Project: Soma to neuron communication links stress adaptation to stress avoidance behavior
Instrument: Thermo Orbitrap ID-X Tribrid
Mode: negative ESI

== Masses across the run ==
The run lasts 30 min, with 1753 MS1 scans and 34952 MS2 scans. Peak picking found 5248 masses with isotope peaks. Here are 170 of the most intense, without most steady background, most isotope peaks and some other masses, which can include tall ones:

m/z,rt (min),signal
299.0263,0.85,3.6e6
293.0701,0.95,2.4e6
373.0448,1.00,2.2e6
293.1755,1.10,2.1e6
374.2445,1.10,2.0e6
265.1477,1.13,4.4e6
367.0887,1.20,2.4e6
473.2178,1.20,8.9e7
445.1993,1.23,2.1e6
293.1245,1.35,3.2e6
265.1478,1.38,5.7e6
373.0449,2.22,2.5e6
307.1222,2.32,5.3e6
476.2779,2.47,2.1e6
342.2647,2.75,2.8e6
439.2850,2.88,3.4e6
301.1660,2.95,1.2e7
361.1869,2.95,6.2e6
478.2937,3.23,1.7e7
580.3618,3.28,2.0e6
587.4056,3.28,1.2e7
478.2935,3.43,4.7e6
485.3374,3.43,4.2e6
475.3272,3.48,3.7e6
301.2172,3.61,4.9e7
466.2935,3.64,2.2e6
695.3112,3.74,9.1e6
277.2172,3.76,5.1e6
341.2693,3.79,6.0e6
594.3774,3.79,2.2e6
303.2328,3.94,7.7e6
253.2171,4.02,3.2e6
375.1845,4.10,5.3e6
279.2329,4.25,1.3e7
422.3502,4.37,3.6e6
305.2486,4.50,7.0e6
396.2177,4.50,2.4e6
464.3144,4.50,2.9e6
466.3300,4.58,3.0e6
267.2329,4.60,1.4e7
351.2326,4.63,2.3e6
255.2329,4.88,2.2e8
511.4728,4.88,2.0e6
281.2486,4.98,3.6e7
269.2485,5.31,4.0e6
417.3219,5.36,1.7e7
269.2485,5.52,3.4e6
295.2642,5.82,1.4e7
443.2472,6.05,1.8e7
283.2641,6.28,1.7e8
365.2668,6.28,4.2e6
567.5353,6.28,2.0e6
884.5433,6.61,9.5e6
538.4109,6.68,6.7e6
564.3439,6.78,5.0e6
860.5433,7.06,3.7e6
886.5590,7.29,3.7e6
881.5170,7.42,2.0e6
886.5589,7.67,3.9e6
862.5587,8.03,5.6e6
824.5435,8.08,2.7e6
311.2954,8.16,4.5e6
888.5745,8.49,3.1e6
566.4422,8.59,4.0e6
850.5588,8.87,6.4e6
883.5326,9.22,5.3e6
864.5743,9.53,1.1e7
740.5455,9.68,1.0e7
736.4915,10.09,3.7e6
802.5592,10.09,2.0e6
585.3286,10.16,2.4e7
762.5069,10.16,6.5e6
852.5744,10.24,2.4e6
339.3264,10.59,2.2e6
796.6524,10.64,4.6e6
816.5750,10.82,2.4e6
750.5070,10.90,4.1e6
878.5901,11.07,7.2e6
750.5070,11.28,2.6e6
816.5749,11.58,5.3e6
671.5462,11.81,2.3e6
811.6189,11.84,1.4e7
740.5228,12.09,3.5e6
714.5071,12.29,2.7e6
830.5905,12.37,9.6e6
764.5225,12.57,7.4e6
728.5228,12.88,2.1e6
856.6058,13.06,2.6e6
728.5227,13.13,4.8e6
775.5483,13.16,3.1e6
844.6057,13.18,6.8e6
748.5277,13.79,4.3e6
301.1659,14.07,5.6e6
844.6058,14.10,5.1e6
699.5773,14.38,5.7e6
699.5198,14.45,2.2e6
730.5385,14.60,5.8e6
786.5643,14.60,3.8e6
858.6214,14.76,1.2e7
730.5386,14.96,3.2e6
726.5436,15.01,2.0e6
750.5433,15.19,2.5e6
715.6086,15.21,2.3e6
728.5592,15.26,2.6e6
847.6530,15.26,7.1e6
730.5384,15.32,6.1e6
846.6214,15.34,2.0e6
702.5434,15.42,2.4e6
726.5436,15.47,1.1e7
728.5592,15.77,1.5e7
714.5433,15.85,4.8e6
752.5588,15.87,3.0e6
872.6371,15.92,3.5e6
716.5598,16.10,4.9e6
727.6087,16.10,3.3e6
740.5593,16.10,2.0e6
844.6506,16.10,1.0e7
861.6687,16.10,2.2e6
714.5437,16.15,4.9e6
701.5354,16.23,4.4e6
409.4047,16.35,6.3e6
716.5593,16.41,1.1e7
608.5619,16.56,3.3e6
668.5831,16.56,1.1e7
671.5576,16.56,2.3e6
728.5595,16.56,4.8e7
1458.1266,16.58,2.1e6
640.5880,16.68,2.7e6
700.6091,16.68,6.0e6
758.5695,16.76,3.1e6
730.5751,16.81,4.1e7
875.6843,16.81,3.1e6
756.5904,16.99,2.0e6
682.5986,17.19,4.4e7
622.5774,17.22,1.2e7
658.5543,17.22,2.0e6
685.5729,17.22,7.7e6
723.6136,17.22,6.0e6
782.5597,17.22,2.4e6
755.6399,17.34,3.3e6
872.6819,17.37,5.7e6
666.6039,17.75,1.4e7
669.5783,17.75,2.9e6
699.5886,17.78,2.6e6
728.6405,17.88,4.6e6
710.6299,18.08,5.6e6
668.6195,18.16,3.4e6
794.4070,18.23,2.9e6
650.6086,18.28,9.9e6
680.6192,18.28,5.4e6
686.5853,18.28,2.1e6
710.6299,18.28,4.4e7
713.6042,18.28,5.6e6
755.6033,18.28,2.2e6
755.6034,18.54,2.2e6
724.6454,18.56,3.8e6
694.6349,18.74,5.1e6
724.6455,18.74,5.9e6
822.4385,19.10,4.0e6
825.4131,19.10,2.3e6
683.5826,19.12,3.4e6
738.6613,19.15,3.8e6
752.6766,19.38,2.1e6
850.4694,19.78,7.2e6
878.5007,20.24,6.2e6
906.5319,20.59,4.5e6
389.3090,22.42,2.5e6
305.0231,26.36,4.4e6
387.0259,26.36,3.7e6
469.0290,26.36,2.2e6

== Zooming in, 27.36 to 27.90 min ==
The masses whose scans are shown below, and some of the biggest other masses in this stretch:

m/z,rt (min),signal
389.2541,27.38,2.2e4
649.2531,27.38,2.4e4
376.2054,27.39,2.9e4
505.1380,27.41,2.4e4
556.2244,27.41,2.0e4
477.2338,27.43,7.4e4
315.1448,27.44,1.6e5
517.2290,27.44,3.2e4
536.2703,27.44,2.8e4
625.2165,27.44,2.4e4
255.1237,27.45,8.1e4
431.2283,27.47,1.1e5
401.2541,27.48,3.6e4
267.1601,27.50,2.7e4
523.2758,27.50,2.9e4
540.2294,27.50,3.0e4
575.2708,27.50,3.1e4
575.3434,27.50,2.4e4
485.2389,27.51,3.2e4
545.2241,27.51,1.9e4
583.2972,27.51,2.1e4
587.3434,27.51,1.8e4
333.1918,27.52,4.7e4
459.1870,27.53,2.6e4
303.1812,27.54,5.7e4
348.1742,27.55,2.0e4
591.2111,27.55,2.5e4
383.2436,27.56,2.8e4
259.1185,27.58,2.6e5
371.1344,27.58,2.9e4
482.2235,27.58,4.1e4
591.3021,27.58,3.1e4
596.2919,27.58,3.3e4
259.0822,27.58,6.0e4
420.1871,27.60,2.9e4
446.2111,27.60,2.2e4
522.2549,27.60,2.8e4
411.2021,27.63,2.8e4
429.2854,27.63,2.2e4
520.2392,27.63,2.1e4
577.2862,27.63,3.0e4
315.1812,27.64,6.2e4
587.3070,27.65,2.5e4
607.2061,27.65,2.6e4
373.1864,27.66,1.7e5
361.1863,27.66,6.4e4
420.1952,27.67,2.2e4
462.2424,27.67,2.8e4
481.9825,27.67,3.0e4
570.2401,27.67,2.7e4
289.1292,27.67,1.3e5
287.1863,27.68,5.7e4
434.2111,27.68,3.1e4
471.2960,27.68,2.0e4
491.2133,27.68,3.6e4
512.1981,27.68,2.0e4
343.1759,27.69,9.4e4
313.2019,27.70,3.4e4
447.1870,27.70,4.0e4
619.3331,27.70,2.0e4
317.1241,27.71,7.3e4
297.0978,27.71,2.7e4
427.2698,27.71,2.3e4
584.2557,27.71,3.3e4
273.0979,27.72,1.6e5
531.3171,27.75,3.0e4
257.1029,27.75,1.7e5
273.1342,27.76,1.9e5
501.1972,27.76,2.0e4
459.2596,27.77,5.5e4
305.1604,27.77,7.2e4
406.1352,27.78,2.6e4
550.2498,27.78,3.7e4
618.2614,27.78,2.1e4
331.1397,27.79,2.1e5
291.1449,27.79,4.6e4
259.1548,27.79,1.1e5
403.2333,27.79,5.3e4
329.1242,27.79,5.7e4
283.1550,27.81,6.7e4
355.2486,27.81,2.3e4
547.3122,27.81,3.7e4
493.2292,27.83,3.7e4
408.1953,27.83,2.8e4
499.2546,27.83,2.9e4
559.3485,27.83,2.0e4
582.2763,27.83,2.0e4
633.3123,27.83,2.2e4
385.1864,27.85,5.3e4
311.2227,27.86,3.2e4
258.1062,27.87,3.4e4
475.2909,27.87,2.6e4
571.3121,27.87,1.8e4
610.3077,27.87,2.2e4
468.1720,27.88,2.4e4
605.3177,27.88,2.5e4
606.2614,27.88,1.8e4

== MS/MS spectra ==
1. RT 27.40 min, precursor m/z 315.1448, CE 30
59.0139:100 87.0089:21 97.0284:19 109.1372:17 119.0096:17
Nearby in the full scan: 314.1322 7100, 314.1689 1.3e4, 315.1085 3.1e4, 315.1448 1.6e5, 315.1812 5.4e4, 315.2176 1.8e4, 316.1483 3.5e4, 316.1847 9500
Best ion formula, uncertain: C15H23O7-. A better scan would help confirm this. (p = 0.88).
Peak formulas, by exact mass:
- 87.0089 C3H3O3-
- 59.0139 C2H3O2-

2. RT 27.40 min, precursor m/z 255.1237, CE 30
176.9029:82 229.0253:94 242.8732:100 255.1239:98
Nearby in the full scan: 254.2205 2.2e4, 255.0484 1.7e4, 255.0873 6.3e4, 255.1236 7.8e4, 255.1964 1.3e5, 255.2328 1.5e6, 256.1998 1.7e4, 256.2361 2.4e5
Best ion formula, uncertain: C13H19O5-. A better scan would help confirm this. The spectrum may be mixed.

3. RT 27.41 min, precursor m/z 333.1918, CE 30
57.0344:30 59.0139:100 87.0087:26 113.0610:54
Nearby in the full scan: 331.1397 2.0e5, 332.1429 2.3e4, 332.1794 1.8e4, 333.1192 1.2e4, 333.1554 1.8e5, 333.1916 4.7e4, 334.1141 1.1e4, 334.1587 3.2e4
Best ion formula, uncertain: C16H29O7-. A better scan would help confirm this. (p = 0.78) The spectrum may be mixed.
Peak formulas, by exact mass:
- 113.0610 C6H9O2-
- 87.0087 C3H3O3-
- 59.0139 C2H3O2-
- 57.0344 C3H5O-

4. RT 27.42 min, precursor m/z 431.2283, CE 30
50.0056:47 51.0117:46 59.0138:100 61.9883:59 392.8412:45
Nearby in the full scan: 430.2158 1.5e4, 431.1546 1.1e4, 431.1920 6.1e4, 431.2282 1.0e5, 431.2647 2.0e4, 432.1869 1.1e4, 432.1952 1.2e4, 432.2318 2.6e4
Best ion formula, uncertain: C21H35O9-. A better scan would help confirm this. Much of the strong signal is not assigned to this ion.

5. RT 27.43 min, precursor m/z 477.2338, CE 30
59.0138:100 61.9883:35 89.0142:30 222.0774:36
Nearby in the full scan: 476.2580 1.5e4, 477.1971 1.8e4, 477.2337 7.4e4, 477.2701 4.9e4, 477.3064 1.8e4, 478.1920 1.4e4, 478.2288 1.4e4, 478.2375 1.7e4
Best ion formula, uncertain: C22H37O11-. A better scan would help confirm this. Much of the strong signal is not assigned to this ion. The spectrum may be mixed.

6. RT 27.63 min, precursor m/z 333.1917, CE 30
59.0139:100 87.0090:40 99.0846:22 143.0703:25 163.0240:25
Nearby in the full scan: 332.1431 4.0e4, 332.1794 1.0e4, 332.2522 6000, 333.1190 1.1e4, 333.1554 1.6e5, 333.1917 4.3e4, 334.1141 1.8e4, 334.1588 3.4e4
Ion formula C16H29O7-; adduct and structure open. (p = 0.90).
Peak formulas, by exact mass:
- 163.0240 C5H7O6-
- 87.0090 C3H3O3-
- 59.0139 C2H3O2-

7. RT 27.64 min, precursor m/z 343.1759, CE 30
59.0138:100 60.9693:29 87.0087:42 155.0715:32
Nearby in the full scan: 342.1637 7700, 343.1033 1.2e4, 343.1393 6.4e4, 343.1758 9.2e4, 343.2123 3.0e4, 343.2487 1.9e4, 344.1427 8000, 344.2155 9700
Ion formula C17H27O7-; adduct and structure open. (p = 0.95).
Peak formulas, by exact mass:
- 155.0715 C8H11O3-
- 87.0087 C3H3O3-
- 59.0138 C2H3O2-

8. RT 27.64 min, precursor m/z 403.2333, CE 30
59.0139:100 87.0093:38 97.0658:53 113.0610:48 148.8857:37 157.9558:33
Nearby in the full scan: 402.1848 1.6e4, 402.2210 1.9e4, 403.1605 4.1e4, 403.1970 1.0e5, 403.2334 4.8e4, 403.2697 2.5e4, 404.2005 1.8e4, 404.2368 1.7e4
Ion formula C20H35O8-; adduct and structure open. (p = 0.98).
Peak formulas, by exact mass:
- 113.0610 C6H9O2-
- 97.0658 C6H9O-
- 87.0093 C3H3O3-
- 59.0139 C2H3O2-

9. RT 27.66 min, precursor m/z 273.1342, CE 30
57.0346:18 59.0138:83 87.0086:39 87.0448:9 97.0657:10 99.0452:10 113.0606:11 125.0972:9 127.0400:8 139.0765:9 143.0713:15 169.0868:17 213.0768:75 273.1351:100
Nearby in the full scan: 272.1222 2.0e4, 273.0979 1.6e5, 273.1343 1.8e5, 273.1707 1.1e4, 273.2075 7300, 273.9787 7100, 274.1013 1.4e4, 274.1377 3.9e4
Ion formula C13H21O6-; adduct and structure open. (p = 1.00).
Peak formulas, by exact mass:
- 273.1351 precursor
- 213.0768 C10H13O5- (C3H8O lost)
- 169.0868 C9H13O3-
- 143.0713 C7H11O3-
- 139.0765 C8H11O2-
- 127.0400 C6H7O3-
- 125.0972 C8H13O-
- 113.0606 C6H9O2-
- 99.0452 C5H7O2-
- 97.0657 C6H9O-
- 87.0448 C4H7O2-
- 87.0086 C3H3O3-
- 59.0138 C2H3O2-
- 57.0346 C3H5O-

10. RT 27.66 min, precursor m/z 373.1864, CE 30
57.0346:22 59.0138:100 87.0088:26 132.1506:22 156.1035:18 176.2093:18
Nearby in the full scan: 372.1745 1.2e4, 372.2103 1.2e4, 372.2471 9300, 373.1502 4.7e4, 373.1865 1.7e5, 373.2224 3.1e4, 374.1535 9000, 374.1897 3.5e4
Ion formula C18H29O8-; adduct and structure open. (p = 0.98).
Peak formulas, by exact mass:
- 87.0088 C3H3O3-
- 59.0138 C2H3O2-
- 57.0346 C3H5O-

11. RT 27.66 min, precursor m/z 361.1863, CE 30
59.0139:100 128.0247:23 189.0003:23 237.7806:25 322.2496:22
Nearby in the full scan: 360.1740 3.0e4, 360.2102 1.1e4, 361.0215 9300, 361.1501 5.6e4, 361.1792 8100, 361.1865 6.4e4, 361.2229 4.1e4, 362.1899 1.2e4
Ion formula C17H29O8-; adduct and structure open. (p = 0.92).
Peak formulas, by exact mass:
- 59.0139 C2H3O2-

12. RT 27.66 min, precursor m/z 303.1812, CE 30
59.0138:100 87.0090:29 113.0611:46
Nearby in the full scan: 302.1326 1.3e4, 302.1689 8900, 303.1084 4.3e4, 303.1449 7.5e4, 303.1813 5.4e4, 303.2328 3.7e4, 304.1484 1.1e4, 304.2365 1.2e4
Ion formula C15H27O6-; adduct and structure open. (p = 0.98).
Peak formulas, by exact mass:
- 113.0611 C6H9O2-
- 87.0090 C3H3O3-
- 59.0138 C2H3O2-

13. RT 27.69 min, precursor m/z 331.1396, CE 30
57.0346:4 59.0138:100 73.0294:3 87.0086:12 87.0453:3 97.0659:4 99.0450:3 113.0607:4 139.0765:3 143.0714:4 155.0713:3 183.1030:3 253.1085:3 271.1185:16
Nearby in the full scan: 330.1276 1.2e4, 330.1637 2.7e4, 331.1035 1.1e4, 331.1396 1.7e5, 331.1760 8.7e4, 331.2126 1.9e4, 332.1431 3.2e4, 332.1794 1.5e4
Ion formula C15H23O8-; adduct and structure open. (p = 1.00).
Peak formulas, by exact mass:
- 271.1185 C13H19O6- (C2H4O2 lost)
- 143.0714 C7H11O3-
- 113.0607 C6H9O2-
- 87.0086 C3H3O3-
- 59.0138 C2H3O2-
- 57.0346 C3H5O-

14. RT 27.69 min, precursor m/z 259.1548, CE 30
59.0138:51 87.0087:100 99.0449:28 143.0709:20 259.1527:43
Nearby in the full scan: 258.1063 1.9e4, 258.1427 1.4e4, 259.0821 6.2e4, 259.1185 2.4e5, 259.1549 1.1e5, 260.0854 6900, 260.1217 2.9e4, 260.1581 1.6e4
Ion formula C13H23O5-; adduct and structure open. (p = 1.00).
Peak formulas, by exact mass:
- 259.1527 precursor
- 143.0709 C7H11O3-
- 99.0449 C5H7O2-
- 87.0087 C3H3O3-
- 59.0138 C2H3O2-

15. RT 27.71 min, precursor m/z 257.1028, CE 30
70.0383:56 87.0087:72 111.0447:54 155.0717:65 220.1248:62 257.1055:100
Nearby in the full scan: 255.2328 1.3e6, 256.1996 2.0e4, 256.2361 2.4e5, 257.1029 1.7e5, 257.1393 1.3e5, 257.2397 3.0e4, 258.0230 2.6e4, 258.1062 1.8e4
Ion formula C12H17O6-; adduct and structure open. (p = 0.94).
Peak formulas, by exact mass:
- 257.1055 precursor
- 155.0717 C8H11O3-
- 111.0447 C6H7O2-
- 87.0087 C3H3O3-

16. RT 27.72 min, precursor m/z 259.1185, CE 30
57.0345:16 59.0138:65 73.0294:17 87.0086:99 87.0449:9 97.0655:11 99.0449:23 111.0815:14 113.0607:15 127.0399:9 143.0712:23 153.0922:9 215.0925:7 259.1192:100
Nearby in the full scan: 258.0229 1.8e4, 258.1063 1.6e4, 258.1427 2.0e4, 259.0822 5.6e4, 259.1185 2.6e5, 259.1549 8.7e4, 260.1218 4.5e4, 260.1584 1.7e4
Ion formula C12H19O6-; adduct and structure open. (p = 1.00).
Peak formulas, by exact mass:
- 259.1192 precursor
- 215.0925 C10H15O5- (C2H4O lost)
- 153.0922 C9H13O2-
- 143.0712 C7H11O3-
- 127.0399 C6H7O3-
- 113.0607 C6H9O2-
- 111.0815 C7H11O-
- 99.0449 C5H7O2-
- 97.0655 C6H9O-
- 87.0449 C4H7O2-
- 87.0086 C3H3O3-
- 73.0294 C3H5O2-
- 59.0138 C2H3O2-
- 57.0345 C3H5O-

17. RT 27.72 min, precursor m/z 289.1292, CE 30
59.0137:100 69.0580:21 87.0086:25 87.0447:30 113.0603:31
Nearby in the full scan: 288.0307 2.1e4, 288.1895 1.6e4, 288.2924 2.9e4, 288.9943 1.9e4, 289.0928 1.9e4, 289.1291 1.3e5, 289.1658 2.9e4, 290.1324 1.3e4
Best ion formula, uncertain: C13H21O7-. (p = 0.86).
Possible structures for C13H22O7 [M-H]- (probability):
- CCCC(=O)OC1C(C(O)CO)OC2OC(C)(C)OC21: 0.26
- something else: 0.74
Peak formulas, by exact mass:
- 113.0603 C6H9O2-
- 87.0447 C4H7O2-
- 87.0086 C3H3O3-
- 59.0137 C2H3O2-

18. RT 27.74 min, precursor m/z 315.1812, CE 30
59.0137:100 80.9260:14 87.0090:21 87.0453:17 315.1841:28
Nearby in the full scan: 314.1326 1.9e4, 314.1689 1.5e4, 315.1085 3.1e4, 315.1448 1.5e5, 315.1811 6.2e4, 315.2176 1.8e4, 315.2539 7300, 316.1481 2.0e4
Ion formula C16H27O6-; adduct and structure open. (p = 0.99).
Peak formulas, by exact mass:
- 315.1841 precursor
- 87.0453 C4H7O2-
- 87.0090 C3H3O3-
- 59.0137 C2H3O2-

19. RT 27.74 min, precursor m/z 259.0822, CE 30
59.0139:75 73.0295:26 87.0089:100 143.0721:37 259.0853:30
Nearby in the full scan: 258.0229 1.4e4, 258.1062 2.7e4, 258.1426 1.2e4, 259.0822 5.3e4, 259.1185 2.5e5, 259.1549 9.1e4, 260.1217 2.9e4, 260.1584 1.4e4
Ion formula C11H15O7-; adduct and structure open. (p = 0.99).
Peak formulas, by exact mass:
- 259.0853 precursor
- 143.0721 C7H11O3-
- 87.0089 C3H3O3-
- 73.0295 C3H5O2-
- 59.0139 C2H3O2-

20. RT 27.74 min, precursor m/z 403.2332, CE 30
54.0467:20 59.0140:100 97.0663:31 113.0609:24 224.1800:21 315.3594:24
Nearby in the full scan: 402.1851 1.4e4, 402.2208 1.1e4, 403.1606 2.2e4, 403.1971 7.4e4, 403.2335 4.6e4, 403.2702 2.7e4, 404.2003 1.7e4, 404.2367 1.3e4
Ion formula C20H35O8-; adduct and structure open. (p = 0.98).
Peak formulas, by exact mass:
- 113.0609 C6H9O2-
- 97.0663 C6H9O-
- 59.0140 C2H3O2-

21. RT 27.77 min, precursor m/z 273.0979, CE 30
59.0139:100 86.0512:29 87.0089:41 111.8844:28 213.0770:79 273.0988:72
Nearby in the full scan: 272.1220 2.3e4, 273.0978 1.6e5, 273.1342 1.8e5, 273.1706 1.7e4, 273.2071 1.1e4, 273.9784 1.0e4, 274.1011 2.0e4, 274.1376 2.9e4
Ion formula C12H17O7-; adduct and structure open. (p = 0.98).
Peak formulas, by exact mass:
- 273.0988 precursor
- 213.0770 C10H13O5- (C2H4O2 lost)
- 87.0089 C3H3O3-
- 59.0139 C2H3O2-

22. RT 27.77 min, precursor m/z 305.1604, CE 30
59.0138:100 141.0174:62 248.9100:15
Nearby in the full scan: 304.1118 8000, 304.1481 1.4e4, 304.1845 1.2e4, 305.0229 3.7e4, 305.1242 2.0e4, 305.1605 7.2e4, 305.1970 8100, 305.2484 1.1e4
Ion formula C14H25O7-; adduct and structure open. Another ion of the same compound would help confirm this. (p = 0.91).
Peak formulas, by exact mass:
- 59.0138 C2H3O2-

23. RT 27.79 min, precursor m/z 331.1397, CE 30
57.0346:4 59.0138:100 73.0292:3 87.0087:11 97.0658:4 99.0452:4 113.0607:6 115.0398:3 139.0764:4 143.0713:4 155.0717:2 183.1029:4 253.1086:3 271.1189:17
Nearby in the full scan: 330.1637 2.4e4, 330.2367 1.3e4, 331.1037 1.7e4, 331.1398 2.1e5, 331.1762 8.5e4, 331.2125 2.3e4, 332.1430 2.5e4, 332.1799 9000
Ion formula C15H23O8-; adduct and structure open. (p = 1.00).
Peak formulas, by exact mass:
- 271.1189 C13H19O6- (C2H4O2 lost)
- 143.0713 C7H11O3-
- 113.0607 C6H9O2-
- 99.0452 C5H7O2-
- 97.0658 C6H9O-
- 87.0087 C3H3O3-
- 59.0138 C2H3O2-

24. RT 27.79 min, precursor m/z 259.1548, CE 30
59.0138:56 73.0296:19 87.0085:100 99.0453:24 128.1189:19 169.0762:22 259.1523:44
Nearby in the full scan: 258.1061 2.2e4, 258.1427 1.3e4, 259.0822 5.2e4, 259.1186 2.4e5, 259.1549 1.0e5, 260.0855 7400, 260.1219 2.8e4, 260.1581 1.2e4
Ion formula C13H23O5-; adduct and structure open. (p = 1.00).
Peak formulas, by exact mass:
- 259.1523 precursor
- 99.0453 C5H7O2-
- 87.0085 C3H3O3-
- 73.0296 C3H5O2-
- 59.0138 C2H3O2-

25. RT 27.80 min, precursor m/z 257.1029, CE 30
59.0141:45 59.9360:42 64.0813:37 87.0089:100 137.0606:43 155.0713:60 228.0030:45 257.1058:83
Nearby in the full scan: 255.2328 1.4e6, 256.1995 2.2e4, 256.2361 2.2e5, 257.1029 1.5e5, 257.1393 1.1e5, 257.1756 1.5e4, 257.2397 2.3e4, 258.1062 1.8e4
Ion formula C12H17O6-; adduct and structure open. (p = 0.97).
Peak formulas, by exact mass:
- 257.1058 precursor
- 155.0713 C8H11O3-
- 137.0606 C8H9O2-
- 87.0089 C3H3O3-
- 59.0141 C2H3O2-

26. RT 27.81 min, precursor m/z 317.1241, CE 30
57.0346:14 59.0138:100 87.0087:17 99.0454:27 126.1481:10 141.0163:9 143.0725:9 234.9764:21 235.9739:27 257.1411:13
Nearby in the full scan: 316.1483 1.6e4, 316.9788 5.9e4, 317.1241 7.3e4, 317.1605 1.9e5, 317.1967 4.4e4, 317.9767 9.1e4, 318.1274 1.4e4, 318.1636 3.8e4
Ion formula C14H21O8-; adduct and structure open. Another ion of the same compound would help confirm this. (p = 0.91).
Peak formulas, by exact mass:
- 99.0454 C5H7O2-
- 87.0087 C3H3O3-
- 59.0138 C2H3O2-
- 57.0346 C3H5O-

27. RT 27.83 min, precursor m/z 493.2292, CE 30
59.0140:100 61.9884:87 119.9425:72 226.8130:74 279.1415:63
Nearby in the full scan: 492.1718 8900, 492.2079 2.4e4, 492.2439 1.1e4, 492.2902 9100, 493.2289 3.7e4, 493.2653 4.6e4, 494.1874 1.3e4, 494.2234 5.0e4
Best ion formula, uncertain: C22H37O12-. Another ion of the same compound would help confirm this. Much of the strong signal is not assigned to this ion. The spectrum may be mixed.

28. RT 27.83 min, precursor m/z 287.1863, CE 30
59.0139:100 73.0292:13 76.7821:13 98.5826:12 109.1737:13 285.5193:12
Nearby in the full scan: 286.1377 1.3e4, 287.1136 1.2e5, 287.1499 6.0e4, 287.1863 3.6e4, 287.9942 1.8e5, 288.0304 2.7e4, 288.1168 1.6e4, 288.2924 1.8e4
Ion formula C15H27O5-; adduct and structure open. A better scan would help confirm this. (p = 0.97) The spectrum may be mixed.
Peak formulas, by exact mass:
- 73.0292 C3H5O2-
- 59.0139 C2H3O2-

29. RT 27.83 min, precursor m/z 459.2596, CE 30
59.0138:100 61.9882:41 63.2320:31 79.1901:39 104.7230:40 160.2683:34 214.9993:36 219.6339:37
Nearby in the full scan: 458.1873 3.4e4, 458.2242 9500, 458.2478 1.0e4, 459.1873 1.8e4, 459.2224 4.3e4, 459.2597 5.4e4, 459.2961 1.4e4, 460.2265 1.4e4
Best ion formula, uncertain: C23H39O9-. A better scan would help confirm this. Much of the strong signal is not assigned to this ion. The spectrum may be mixed.

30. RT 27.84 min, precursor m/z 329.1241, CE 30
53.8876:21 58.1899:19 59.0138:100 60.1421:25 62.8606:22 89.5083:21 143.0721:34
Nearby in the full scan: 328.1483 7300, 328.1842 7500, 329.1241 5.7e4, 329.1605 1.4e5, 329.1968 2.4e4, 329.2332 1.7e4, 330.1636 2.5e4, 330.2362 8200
Best ion formula, uncertain: C15H21O8-. A better scan would help confirm this. (p = 0.90) The spectrum may be mixed.
Peak formulas, by exact mass:
- 143.0721 C7H11O3-
- 59.0138 C2H3O2-

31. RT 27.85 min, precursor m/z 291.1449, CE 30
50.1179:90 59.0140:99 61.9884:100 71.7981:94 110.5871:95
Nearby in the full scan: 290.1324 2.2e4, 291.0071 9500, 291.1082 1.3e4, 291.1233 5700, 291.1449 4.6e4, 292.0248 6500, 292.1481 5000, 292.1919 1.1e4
Best ion formula, uncertain: C13H23O7-. A better scan would help confirm this. Much of the strong signal is not assigned to this ion.

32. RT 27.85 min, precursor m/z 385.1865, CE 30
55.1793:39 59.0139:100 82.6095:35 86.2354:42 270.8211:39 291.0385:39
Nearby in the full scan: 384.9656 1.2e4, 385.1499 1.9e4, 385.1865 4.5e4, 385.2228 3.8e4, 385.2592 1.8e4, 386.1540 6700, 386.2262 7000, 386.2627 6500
Best ion formula, uncertain: C19H29O8-. A better scan would help confirm this. Much of the strong signal is not assigned to this ion. The spectrum may be mixed.

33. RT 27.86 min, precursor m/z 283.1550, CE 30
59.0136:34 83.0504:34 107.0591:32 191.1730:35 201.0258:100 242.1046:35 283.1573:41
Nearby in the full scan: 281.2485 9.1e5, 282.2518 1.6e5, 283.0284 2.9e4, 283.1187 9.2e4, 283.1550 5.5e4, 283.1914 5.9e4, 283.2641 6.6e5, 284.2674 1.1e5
Best ion formula, uncertain: C15H23O5-. A better scan would help confirm this. The spectrum may be mixed.

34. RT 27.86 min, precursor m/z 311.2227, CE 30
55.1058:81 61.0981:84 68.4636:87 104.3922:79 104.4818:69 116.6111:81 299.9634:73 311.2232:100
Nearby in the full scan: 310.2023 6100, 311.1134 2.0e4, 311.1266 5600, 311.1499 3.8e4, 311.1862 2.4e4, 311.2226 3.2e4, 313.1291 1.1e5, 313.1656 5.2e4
Best ion formula, uncertain: C18H31O4-. A better scan would help confirm this. Much of the strong signal is not assigned to this ion. The spectrum may be mixed.

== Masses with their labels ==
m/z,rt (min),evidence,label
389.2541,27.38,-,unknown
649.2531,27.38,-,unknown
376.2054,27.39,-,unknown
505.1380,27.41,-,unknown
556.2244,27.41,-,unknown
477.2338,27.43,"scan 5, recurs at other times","tentatively C22H37O11- (the spectrum may be mixed) (perhaps background, or a peak's tail)"
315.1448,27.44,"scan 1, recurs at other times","tentatively C15H23O7- (perhaps background, or a peak's tail)"
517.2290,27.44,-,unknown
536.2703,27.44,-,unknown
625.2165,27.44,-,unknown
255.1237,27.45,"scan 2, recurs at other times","tentatively C13H19O5- (the spectrum may be mixed) (perhaps background, or a peak's tail)"
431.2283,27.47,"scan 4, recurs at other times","tentatively C21H35O9- (the spectrum may be mixed) (perhaps background, or a peak's tail)"
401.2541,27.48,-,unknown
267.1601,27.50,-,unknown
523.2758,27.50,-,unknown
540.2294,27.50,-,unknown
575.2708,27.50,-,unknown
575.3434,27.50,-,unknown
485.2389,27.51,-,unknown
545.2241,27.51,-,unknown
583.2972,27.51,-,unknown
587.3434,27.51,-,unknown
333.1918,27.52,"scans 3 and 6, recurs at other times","tentatively C16H29O7- (the spectrum may be mixed) (perhaps background, or a peak's tail)"
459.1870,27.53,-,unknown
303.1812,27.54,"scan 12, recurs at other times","C15H27O6- (perhaps background, or a peak's tail)"
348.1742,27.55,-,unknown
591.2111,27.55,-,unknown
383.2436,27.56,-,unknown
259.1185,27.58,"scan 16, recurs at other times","C12H19O6- (perhaps background, or a peak's tail)"
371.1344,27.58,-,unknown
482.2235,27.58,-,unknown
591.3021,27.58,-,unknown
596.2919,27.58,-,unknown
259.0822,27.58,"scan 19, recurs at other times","C11H15O7- (perhaps background, or a peak's tail)"
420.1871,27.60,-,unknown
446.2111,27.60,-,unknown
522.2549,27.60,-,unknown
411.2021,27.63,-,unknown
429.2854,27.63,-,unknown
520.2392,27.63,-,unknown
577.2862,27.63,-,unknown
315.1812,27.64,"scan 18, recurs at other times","C16H27O6- (perhaps background, or a peak's tail)"
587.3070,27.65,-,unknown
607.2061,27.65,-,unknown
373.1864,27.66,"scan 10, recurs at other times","C18H29O8- (perhaps background, or a peak's tail)"
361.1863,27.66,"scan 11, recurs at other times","C17H29O8- (perhaps background, or a peak's tail)"
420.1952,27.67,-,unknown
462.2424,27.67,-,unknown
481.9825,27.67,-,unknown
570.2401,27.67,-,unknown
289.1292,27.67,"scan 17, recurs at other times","tentatively C13H21O7- (perhaps background, or a peak's tail)"
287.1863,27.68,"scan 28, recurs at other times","probably C15H27O5- (the spectrum may be mixed) (perhaps background, or a peak's tail)"
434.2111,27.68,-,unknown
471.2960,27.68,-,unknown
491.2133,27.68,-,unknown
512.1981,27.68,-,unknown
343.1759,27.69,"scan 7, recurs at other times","C17H27O7- (perhaps background, or a peak's tail)"
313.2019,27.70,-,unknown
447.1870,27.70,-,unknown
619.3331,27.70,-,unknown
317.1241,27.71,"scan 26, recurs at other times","probably C14H21O8- (perhaps background, or a peak's tail)"
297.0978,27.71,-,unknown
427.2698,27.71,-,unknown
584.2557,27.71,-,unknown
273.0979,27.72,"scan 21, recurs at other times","C12H17O7- (perhaps background, or a peak's tail)"
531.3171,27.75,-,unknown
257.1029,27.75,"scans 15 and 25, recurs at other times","C12H17O6- (perhaps background, or a peak's tail)"
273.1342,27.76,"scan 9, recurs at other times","C13H21O6- (perhaps background, or a peak's tail)"
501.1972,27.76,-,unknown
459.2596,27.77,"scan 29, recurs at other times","tentatively C23H39O9- (the spectrum may be mixed) (perhaps background, or a peak's tail)"
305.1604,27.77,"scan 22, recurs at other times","probably C14H25O7- (perhaps background, or a peak's tail)"
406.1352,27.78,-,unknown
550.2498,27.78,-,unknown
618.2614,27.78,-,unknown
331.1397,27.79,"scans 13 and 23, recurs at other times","C15H23O8- (perhaps background, or a peak's tail)"
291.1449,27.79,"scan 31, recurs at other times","tentatively C13H23O7- (the spectrum may be mixed) (perhaps background, or a peak's tail)"
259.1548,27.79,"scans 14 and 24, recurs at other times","C13H23O5- (perhaps background, or a peak's tail)"
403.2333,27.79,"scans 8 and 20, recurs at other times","C20H35O8- (perhaps background, or a peak's tail)"
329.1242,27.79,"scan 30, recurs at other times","tentatively C15H21O8- (the spectrum may be mixed) (perhaps background, or a peak's tail)"
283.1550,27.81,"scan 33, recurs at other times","tentatively C15H23O5- (the spectrum may be mixed) (perhaps background, or a peak's tail)"
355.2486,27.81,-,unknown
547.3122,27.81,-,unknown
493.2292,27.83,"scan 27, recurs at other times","tentatively C22H37O12- (the spectrum may be mixed) (perhaps background, or a peak's tail)"
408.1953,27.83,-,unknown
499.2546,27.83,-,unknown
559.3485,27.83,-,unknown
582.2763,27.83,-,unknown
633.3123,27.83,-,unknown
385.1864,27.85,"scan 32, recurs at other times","tentatively C19H29O8- (the spectrum may be mixed) (perhaps background, or a peak's tail)"
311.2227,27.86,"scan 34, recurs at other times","tentatively C18H31O4- (the spectrum may be mixed) (perhaps background, or a peak's tail)"
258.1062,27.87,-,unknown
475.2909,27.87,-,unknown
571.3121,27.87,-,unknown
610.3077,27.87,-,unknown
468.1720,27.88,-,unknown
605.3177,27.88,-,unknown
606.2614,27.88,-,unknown